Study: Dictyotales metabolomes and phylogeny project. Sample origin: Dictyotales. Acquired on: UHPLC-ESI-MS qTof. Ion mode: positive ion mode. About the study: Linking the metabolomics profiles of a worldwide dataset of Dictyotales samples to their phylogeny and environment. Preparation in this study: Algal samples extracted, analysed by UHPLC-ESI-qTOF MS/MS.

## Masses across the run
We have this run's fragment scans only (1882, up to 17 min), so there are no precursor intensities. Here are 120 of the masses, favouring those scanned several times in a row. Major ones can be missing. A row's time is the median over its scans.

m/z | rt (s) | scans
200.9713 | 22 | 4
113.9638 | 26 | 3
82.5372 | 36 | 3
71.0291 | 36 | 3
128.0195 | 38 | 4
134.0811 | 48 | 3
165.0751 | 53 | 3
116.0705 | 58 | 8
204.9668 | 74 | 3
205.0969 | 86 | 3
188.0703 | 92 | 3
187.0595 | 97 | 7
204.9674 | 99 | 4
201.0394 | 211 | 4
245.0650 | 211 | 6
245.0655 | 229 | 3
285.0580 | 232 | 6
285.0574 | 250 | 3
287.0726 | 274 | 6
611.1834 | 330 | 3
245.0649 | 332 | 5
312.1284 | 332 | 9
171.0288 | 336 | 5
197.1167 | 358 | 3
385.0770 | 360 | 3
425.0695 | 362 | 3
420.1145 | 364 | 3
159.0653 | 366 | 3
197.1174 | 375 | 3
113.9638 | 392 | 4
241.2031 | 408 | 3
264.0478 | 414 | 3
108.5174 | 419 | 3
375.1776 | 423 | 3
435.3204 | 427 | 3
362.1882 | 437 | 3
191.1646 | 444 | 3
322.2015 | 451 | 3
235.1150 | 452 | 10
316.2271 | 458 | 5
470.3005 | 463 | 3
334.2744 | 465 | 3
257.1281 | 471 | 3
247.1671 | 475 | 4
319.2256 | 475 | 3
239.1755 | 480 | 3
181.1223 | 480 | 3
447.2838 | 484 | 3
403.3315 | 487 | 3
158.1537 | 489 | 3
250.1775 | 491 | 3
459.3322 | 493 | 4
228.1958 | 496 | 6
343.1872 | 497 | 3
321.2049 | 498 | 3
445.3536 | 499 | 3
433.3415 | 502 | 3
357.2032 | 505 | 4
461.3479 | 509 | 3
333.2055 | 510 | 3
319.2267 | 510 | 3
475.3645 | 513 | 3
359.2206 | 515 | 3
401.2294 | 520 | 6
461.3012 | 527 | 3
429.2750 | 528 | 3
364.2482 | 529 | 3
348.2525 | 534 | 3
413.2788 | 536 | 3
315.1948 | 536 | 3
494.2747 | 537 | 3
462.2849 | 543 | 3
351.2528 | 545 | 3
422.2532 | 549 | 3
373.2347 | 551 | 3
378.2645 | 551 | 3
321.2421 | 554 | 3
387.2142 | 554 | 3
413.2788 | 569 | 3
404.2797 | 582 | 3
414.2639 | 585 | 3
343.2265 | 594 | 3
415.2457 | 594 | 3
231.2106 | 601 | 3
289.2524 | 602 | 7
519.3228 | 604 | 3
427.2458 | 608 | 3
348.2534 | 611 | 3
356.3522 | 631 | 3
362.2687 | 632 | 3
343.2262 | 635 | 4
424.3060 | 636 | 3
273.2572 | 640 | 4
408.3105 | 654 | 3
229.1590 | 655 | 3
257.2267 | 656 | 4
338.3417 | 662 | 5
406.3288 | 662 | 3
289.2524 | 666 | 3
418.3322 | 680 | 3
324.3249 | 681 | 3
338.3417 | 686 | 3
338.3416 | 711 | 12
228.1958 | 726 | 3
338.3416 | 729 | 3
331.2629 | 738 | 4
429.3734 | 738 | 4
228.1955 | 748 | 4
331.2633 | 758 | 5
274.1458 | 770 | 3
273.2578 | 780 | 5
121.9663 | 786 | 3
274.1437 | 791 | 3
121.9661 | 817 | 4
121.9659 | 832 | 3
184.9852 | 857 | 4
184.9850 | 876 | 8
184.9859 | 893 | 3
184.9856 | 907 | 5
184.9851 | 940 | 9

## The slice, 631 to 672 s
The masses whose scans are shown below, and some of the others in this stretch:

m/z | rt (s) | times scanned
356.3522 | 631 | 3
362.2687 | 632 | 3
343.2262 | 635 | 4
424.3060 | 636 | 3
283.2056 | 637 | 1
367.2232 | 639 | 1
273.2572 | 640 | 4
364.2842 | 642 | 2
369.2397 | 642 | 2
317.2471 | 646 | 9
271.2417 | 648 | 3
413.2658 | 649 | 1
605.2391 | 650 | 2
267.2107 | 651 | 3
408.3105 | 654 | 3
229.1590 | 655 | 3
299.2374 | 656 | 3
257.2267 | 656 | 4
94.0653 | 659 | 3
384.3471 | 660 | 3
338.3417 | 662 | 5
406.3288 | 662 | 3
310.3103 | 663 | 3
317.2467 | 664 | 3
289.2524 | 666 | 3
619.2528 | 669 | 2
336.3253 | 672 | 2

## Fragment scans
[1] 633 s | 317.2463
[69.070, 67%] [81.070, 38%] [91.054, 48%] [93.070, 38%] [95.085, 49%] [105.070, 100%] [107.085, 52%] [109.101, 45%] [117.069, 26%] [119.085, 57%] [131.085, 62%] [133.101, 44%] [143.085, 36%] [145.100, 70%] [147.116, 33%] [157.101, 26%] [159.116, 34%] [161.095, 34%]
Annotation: Composition C21H33O2+; not identified further. Confidence 1.00.
Peak formulas, by exact mass:
- 159.116: C12H15+
- 157.101: C12H13+
- 147.116: C11H15+
- 145.100: C11H13+
- 143.085: C11H11+
- 133.101: C10H13+
- 131.085: C10H11+
- 119.085: C9H11+
- 117.069: C9H9+
- 109.101: C8H13+
- 107.085: C8H11+
- 105.070: C8H9+
- 95.085: C7H11+
- 93.070: C7H9+
- 91.054: C7H7+
- 81.070: C6H9+
- 69.070: C5H9+

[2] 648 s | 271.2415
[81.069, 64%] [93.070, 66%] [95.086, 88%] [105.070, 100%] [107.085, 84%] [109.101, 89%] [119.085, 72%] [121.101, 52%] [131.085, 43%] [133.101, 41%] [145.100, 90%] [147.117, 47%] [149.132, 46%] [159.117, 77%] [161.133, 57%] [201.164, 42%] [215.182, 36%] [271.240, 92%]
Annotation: Composition C20H31+; not identified further. Confidence 1.00.
Peak formulas, by exact mass:
- 271.240: C20H31+ (precursor)
- 201.164: C15H21+
- 161.133: C12H17+
- 159.117: C12H15+
- 149.132: C11H17+
- 147.117: C11H15+
- 145.100: C11H13+
- 133.101: C10H13+
- 131.085: C10H11+
- 121.101: C9H13+
- 119.085: C9H11+
- 109.101: C8H13+
- 107.085: C8H11+
- 105.070: C8H9+
- 95.086: C7H11+
- 93.070: C7H9+
- 81.069: C6H9+

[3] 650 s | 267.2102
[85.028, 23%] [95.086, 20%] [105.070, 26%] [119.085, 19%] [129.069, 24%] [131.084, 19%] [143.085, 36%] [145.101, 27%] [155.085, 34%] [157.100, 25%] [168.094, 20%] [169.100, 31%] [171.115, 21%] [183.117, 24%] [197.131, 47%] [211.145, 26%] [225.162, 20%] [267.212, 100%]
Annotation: Composition C20H27+; not identified further. Confidence 1.00.
Peak formulas, by exact mass:
- 267.212: C20H27+ (precursor)
- 183.117: C14H15+
- 157.100: C12H13+
- 155.085: C12H11+
- 145.101: C11H13+
- 143.085: C11H11+
- 129.069: C10H9+
- 119.085: C9H11+
- 105.070: C8H9+
- 95.086: C7H11+

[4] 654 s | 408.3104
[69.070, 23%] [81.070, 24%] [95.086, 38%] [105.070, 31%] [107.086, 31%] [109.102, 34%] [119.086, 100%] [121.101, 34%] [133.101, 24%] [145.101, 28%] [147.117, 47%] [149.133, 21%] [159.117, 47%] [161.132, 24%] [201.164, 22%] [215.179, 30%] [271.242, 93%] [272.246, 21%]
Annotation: Likely formula C24H38O4 ([M+NH4]+, ion C24H42NO4+). Confidence 0.99. Class: Prenol lipids.
Peak formulas, by exact mass:
- 271.242: C20H31+
- 215.179: C16H23+
- 201.164: C15H21+
- 161.132: C12H17+
- 159.117: C12H15+
- 149.133: C11H17+
- 147.117: C11H15+
- 145.101: C11H13+
- 133.101: C10H13+
- 121.101: C9H13+
- 119.086: C9H11+
- 109.102: C8H13+
- 107.086: C8H11+
- 105.070: C8H9+
- 95.086: C7H11+
- 81.070: C6H9+
- 69.070: C5H9+

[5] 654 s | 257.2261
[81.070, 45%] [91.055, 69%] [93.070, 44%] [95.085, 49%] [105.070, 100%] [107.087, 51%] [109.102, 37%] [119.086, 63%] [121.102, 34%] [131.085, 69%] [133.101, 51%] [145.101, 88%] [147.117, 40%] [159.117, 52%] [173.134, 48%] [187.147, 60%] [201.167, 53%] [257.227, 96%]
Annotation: Composition C19H29+; not identified further. Confidence 1.00.
Peak formulas, by exact mass:
- 257.227: C19H29+ (precursor)
- 187.147: C14H19+
- 159.117: C12H15+
- 147.117: C11H15+
- 145.101: C11H13+
- 133.101: C10H13+
- 131.085: C10H11+
- 121.102: C9H13+
- 119.086: C9H11+
- 109.102: C8H13+
- 105.070: C8H9+
- 95.085: C7H11+
- 93.070: C7H9+
- 91.055: C7H7+
- 81.070: C6H9+

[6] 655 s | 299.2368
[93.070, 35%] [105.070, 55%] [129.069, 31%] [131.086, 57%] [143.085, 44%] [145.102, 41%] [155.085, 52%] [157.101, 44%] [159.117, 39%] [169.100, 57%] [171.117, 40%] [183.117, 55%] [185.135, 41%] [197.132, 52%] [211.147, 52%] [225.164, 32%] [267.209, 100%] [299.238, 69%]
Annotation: Composition C21H31O+; not identified further. Confidence 0.98.
Peak formulas, by exact mass:
- 299.238: C21H31O+ (precursor)
- 267.209: C20H27+
- 225.164: C17H21+
- 211.147: C16H19+
- 197.132: C15H17+
- 183.117: C14H15+
- 171.117: C13H15+
- 169.100: C13H13+
- 159.117: C12H15+
- 157.101: C12H13+
- 155.085: C12H11+
- 145.102: C11H13+
- 143.085: C11H11+
- 131.086: C10H11+
- 129.069: C10H9+
- 105.070: C8H9+
- 93.070: C7H9+

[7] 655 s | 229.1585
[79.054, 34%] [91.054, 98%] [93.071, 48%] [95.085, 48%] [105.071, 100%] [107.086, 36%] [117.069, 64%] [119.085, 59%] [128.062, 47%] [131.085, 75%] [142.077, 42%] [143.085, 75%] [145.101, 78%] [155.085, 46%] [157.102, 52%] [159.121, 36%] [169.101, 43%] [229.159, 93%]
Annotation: Composition C16H21O+; not identified further. Confidence 0.99.
Peak formulas, by exact mass:
- 229.159: C16H21O+ (precursor)
- 169.101: C13H13+
- 157.102: C12H13+
- 155.085: C12H11+
- 145.101: C11H13+
- 143.085: C11H11+
- 142.077: C11H10+•
- 131.085: C10H11+
- 128.062: C10H8+•
- 119.085: C9H11+
- 107.086: C8H11+
- 95.085: C7H11+
- 91.054: C7H7+
- 79.054: C6H7+

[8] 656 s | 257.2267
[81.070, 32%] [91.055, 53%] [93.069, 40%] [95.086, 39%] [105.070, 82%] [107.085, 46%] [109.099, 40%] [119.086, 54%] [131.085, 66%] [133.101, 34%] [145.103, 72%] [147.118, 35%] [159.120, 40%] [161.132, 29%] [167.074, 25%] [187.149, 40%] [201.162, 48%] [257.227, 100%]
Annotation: Composition C19H29+; not identified further. Confidence 1.00.
Peak formulas, by exact mass:
- 257.227: C19H29+ (precursor)
- 161.132: C12H17+
- 147.118: C11H15+
- 133.101: C10H13+
- 131.085: C10H11+
- 119.086: C9H11+
- 107.085: C8H11+
- 105.070: C8H9+
- 95.086: C7H11+
- 93.069: C7H9+
- 91.055: C7H7+
- 81.070: C6H9+

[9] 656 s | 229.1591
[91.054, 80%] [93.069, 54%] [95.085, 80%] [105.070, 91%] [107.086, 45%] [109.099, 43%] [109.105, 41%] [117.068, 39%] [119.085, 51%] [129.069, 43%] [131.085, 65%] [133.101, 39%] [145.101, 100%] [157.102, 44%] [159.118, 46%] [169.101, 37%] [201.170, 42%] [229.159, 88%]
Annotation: Composition C16H21O+; not identified further. Confidence 0.99.
Peak formulas, by exact mass:
- 229.159: C16H21O+ (precursor)
- 169.101: C13H13+
- 157.102: C12H13+
- 145.101: C11H13+
- 133.101: C10H13+
- 131.085: C10H11+
- 119.085: C9H11+
- 107.086: C8H11+
- 105.070: C8H9+
- 95.085: C7H11+
- 93.069: C7H9+
- 91.054: C7H7+

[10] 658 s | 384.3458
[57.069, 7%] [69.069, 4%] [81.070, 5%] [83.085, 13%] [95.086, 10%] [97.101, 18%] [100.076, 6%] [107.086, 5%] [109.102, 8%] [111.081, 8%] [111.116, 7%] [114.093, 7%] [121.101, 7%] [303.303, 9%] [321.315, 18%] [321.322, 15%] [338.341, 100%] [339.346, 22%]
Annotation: Likely formula C23H45NO3 ([M+H]+, ion C23H46NO3+). Confidence 0.98.
Peak formulas, by exact mass:
- 338.341: C22H44NO+
- 321.315: C22H41O+
- 121.101: C9H13+
- 111.116: C8H15+
- 111.081: C7H11O+
- 109.102: C8H13+
- 107.086: C8H11+
- 100.076: C5H10NO+
- 97.101: C7H13+
- 95.086: C7H11+
- 83.085: C6H11+
- 81.070: C6H9+
- 69.069: C5H9+
- 57.069: C4H9+

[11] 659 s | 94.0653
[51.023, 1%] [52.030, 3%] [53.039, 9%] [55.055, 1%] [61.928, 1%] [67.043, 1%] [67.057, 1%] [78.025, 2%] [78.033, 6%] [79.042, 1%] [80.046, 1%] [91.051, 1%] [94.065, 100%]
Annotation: Composition C6H8N+; not identified further. Confidence 1.00. Class: Pyridines and derivatives.
Peak formulas, by exact mass:
- 94.065: C6H8N+ (precursor)
- 78.033: C5H4N+
- 55.055: C4H7+
- 53.039: C4H5+
- 51.023: C4H3+

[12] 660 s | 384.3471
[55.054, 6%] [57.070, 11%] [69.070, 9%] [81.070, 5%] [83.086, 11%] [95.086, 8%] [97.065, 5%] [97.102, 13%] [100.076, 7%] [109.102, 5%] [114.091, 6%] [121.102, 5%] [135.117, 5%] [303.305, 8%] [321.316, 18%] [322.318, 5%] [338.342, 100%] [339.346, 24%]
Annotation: Likely formula C23H45NO3 ([M+H]+, ion C23H46NO3+). Confidence 0.99.
Peak formulas, by exact mass:
- 338.342: C22H44NO+
- 321.316: C22H41O+
- 303.305: C22H39+
- 135.117: C10H15+
- 121.102: C9H13+
- 114.091: C6H12NO+
- 109.102: C8H13+
- 100.076: C5H10NO+
- 97.102: C7H13+
- 97.065: C6H9O+
- 95.086: C7H11+
- 83.086: C6H11+
- 81.070: C6H9+
- 69.070: C5H9+
- 57.070: C4H9+
- 55.054: C4H7+

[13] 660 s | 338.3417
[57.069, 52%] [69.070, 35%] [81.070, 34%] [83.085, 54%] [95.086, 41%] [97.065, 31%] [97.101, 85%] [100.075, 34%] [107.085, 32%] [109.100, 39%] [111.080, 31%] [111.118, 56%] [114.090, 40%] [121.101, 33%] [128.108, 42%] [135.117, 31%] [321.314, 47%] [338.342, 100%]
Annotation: Lipid FA 22:1 amide (C22H43NO, [M+H]+), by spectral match. The chain is known only by its carbons and double bonds.
Peak formulas, by exact mass:
- 338.342: C22H44NO+ (precursor)
- 321.314: C22H41O+
- 135.117: C10H15+
- 128.108: C7H14NO+
- 121.101: C9H13+
- 114.090: C6H12NO+
- 111.118: C8H15+
- 111.080: C7H11O+
- 109.100: C8H13+
- 107.085: C8H11+
- 100.075: C5H10NO+
- 97.101: C7H13+
- 97.065: C6H9O+
- 95.086: C7H11+
- 83.085: C6H11+
- 81.070: C6H9+
- 69.070: C5H9+
- 57.069: C4H9+

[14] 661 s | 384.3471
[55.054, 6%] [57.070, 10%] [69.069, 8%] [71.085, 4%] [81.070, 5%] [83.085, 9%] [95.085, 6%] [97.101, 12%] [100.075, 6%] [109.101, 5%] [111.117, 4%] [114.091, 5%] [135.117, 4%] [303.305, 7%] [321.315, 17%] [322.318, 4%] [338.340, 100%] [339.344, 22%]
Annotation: Likely formula C23H45NO3 ([M+H]+, ion C23H46NO3+). Confidence 0.94.
Possible structures for C23H45NO3 [M+H]+ (probability):
- 23-amino-23-oxotricosanoic acid, NC(=O)CCCCCCCCCCCCCCCCCCCCCC(=O)O: 9%
- 2-amino-8-oxotricosanoic acid, CCCCCCCCCCCCCCCC(=O)CCCCCC(N)C(=O)O: 5%
- none of these: 86%
Peak formulas, by exact mass:
- 338.340: C22H44NO+
- 321.315: C22H41O+
- 303.305: C22H39+
- 135.117: C10H15+
- 114.091: C6H12NO+
- 111.117: C8H15+
- 109.101: C8H13+
- 100.075: C5H10NO+
- 97.101: C7H13+
- 95.085: C7H11+
- 83.085: C6H11+
- 81.070: C6H9+
- 71.085: C5H11+
- 69.069: C5H9+
- 57.070: C4H9+
- 55.054: C4H7+

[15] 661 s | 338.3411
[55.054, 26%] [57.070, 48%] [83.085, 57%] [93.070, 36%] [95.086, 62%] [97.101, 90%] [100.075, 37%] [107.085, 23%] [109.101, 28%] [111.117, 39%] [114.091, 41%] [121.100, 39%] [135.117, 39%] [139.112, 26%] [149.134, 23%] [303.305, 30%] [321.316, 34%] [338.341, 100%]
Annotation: Composition C22H44NO+; not identified further. Confidence 1.00. Class: Fatty Acyls.
Peak formulas, by exact mass:
- 338.341: C22H44NO+ (precursor)
- 321.316: C22H41O+
- 303.305: C22H39+
- 139.112: C9H15O+
- 135.117: C10H15+
- 121.100: C9H13+
- 114.091: C6H12NO+
- 111.117: C8H15+
- 109.101: C8H13+
- 107.085: C8H11+
- 100.075: C5H10NO+
- 97.101: C7H13+
- 95.086: C7H11+
- 93.070: C7H9+
- 83.085: C6H11+
- 57.070: C4H9+
- 55.054: C4H7+

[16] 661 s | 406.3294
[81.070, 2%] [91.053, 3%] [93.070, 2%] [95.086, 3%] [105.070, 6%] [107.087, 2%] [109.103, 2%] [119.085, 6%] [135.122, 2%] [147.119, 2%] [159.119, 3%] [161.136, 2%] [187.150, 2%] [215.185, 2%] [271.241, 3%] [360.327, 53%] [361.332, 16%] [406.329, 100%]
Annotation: Composition C23H45NNaO3+; not identified further. Another ion of the same compound would help confirm this.

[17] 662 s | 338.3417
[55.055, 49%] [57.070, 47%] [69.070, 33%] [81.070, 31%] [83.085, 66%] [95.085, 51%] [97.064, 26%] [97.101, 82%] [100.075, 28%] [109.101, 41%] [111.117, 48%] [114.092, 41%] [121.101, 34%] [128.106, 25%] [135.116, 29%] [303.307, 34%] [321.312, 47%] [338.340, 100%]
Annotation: Composition C22H44NO+; not identified further. Confidence 1.00.
Peak formulas, by exact mass:
- 338.340: C22H44NO+ (precursor)
- 135.116: C10H15+
- 121.101: C9H13+
- 114.092: C6H12NO+
- 111.117: C8H15+
- 109.101: C8H13+
- 100.075: C5H10NO+
- 97.101: C7H13+
- 97.064: C6H9O+
- 95.085: C7H11+
- 83.085: C6H11+
- 81.070: C6H9+
- 69.070: C5H9+
- 57.070: C4H9+
- 55.055: C4H7+

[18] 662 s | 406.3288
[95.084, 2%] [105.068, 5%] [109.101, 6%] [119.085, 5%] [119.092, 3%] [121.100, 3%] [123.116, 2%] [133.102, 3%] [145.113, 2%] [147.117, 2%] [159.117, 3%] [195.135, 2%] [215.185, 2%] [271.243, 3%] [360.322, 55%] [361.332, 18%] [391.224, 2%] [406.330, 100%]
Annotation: Best ion formula, uncertain: C25H44NO3+. This scan alone may not settle the call.

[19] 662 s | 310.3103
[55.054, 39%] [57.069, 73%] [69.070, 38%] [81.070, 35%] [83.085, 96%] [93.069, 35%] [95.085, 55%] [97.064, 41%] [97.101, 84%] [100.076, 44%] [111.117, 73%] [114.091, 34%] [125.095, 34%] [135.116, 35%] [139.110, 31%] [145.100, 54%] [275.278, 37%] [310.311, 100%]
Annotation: A weak lead: FA 20:1 amide, C20H39NO, [M+H]+. Confidence 0.55.
Peak formulas, by exact mass:
- 310.311: C20H40NO+ (precursor)
- 135.116: C10H15+
- 125.095: C8H13O+
- 114.091: C6H12NO+
- 111.117: C8H15+
- 100.076: C5H10NO+
- 97.101: C7H13+
- 95.085: C7H11+
- 93.069: C7H9+
- 83.085: C6H11+
- 81.070: C6H9+
- 69.070: C5H9+
- 57.069: C4H9+
- 55.054: C4H7+

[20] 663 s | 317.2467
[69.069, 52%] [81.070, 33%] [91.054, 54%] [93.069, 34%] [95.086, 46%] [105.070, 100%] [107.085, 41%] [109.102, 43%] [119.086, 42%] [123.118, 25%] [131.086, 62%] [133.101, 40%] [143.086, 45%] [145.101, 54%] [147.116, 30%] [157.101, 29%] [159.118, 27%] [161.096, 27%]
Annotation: Composition C21H33O2+; not identified further. Confidence 1.00.
Peak formulas, by exact mass:
- 161.096: C11H13O+
- 159.118: C12H15+
- 157.101: C12H13+
- 147.116: C11H15+
- 145.101: C11H13+
- 143.086: C11H11+
- 133.101: C10H13+
- 131.086: C10H11+
- 123.118: C9H15+
- 119.086: C9H11+
- 109.102: C8H13+
- 107.085: C8H11+
- 105.070: C8H9+
- 95.086: C7H11+
- 93.069: C7H9+
- 91.054: C7H7+
- 81.070: C6H9+
- 69.069: C5H9+

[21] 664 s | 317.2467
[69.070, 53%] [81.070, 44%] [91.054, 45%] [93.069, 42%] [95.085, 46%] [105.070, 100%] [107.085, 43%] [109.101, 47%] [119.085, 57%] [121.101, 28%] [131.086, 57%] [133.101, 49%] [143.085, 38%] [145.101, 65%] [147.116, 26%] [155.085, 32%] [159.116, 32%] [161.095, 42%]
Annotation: Composition C21H33O2+; not identified further. Confidence 1.00.
Peak formulas, by exact mass:
- 161.095: C11H13O+
- 159.116: C12H15+
- 155.085: C12H11+
- 147.116: C11H15+
- 145.101: C11H13+
- 143.085: C11H11+
- 133.101: C10H13+
- 131.086: C10H11+
- 121.101: C9H13+
- 119.085: C9H11+
- 109.101: C8H13+
- 107.085: C8H11+
- 105.070: C8H9+
- 95.085: C7H11+
- 93.069: C7H9+
- 91.054: C7H7+
- 81.070: C6H9+
- 69.070: C5H9+

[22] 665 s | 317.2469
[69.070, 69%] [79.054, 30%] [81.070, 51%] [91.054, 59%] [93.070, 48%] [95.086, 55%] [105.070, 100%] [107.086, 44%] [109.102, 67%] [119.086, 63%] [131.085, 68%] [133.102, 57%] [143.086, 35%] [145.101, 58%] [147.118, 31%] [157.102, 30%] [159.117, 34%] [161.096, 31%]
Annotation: Composition C21H33O2+; not identified further. Confidence 1.00.
Peak formulas, by exact mass:
- 161.096: C11H13O+
- 159.117: C12H15+
- 147.118: C11H15+
- 145.101: C11H13+
- 143.086: C11H11+
- 133.102: C10H13+
- 131.085: C10H11+
- 119.086: C9H11+
- 109.102: C8H13+
- 107.086: C8H11+
- 105.070: C8H9+
- 95.086: C7H11+
- 93.070: C7H9+
- 91.054: C7H7+
- 81.070: C6H9+
- 79.054: C6H7+
- 69.070: C5H9+

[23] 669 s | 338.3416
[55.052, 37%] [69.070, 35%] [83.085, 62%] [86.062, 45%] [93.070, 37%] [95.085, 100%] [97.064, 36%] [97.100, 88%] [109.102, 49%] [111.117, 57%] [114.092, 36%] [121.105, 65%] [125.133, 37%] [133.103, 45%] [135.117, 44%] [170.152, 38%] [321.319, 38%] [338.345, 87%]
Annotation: Small ions: 135.117 C10H15+, 125.133 C9H17+, 114.092 C6H12NO+, 111.117 C8H15+, 109.102 C8H13+, 95.085 C7H11+, 93.070 C7H9+, 83.085 C6H11+, 69.070 C5H9+. No confident formula. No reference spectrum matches.

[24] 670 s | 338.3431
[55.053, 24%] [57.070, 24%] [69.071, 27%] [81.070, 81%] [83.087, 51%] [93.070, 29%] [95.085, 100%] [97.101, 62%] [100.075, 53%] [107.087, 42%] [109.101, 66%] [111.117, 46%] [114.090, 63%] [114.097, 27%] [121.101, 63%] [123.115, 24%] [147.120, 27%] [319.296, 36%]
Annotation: A weak lead: FA 22:1 amide, C22H43NO, [M+H]+. This scan alone may not settle the call. Confidence 0.55.
Peak formulas, by exact mass:
- 121.101: C9H13+
- 111.117: C8H15+
- 109.101: C8H13+
- 100.075: C5H10NO+
- 97.101: C7H13+
- 95.085: C7H11+
- 93.070: C7H9+
- 81.070: C6H9+
- 69.071: C5H9+
- 57.070: C4H9+
- 55.053: C4H7+

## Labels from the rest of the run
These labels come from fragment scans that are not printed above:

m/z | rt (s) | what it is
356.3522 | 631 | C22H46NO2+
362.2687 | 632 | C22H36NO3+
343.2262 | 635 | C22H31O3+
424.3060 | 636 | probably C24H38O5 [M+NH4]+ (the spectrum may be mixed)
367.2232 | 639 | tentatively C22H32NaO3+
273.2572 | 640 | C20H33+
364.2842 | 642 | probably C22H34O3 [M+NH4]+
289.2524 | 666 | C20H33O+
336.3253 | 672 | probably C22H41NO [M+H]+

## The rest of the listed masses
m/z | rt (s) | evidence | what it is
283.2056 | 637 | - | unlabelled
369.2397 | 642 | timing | probably [M+Na]+ of the molecule that gives 364.2842 (C22H34O3)
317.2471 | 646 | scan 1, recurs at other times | C21H33O2+ (perhaps background, or a peak's tail)
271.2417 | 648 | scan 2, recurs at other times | C20H31+ (perhaps background, or a peak's tail)
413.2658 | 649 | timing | probably [M+Na]+ of the molecule that gives 408.3105 (C24H38O4)
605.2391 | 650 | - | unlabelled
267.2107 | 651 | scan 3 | C20H27+
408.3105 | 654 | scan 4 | probably C24H38O4 [M+NH4]+
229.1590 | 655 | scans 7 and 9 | C16H21O+
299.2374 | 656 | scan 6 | C21H31O+
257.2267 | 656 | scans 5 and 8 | C19H29+
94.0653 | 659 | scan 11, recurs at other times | C6H8N+ (perhaps background, or a peak's tail)
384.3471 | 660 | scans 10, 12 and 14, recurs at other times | probably C23H45NO3 [M+H]+ (perhaps background, or a peak's tail)
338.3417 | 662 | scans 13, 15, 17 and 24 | putatively FA 22:1 amide, C22H43NO [M+H]+, usually a lab contaminant
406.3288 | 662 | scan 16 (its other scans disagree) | probably C23H45NNaO3+
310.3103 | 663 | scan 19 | tentatively FA 20:1 amide, C20H39NO [M+H]+
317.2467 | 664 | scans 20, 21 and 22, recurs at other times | C21H33O2+ (perhaps background, or a peak's tail)
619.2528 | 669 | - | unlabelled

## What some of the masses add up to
- At 642 s, 2 masses probably come from one molecule, C22H34O3: 364.2842 [M+NH4]+ and 369.2397 [M+Na]+.
- At 654 s, 2 masses probably come from one molecule, C24H38O4: 408.3105 [M+NH4]+ and 413.2658 [M+Na]+.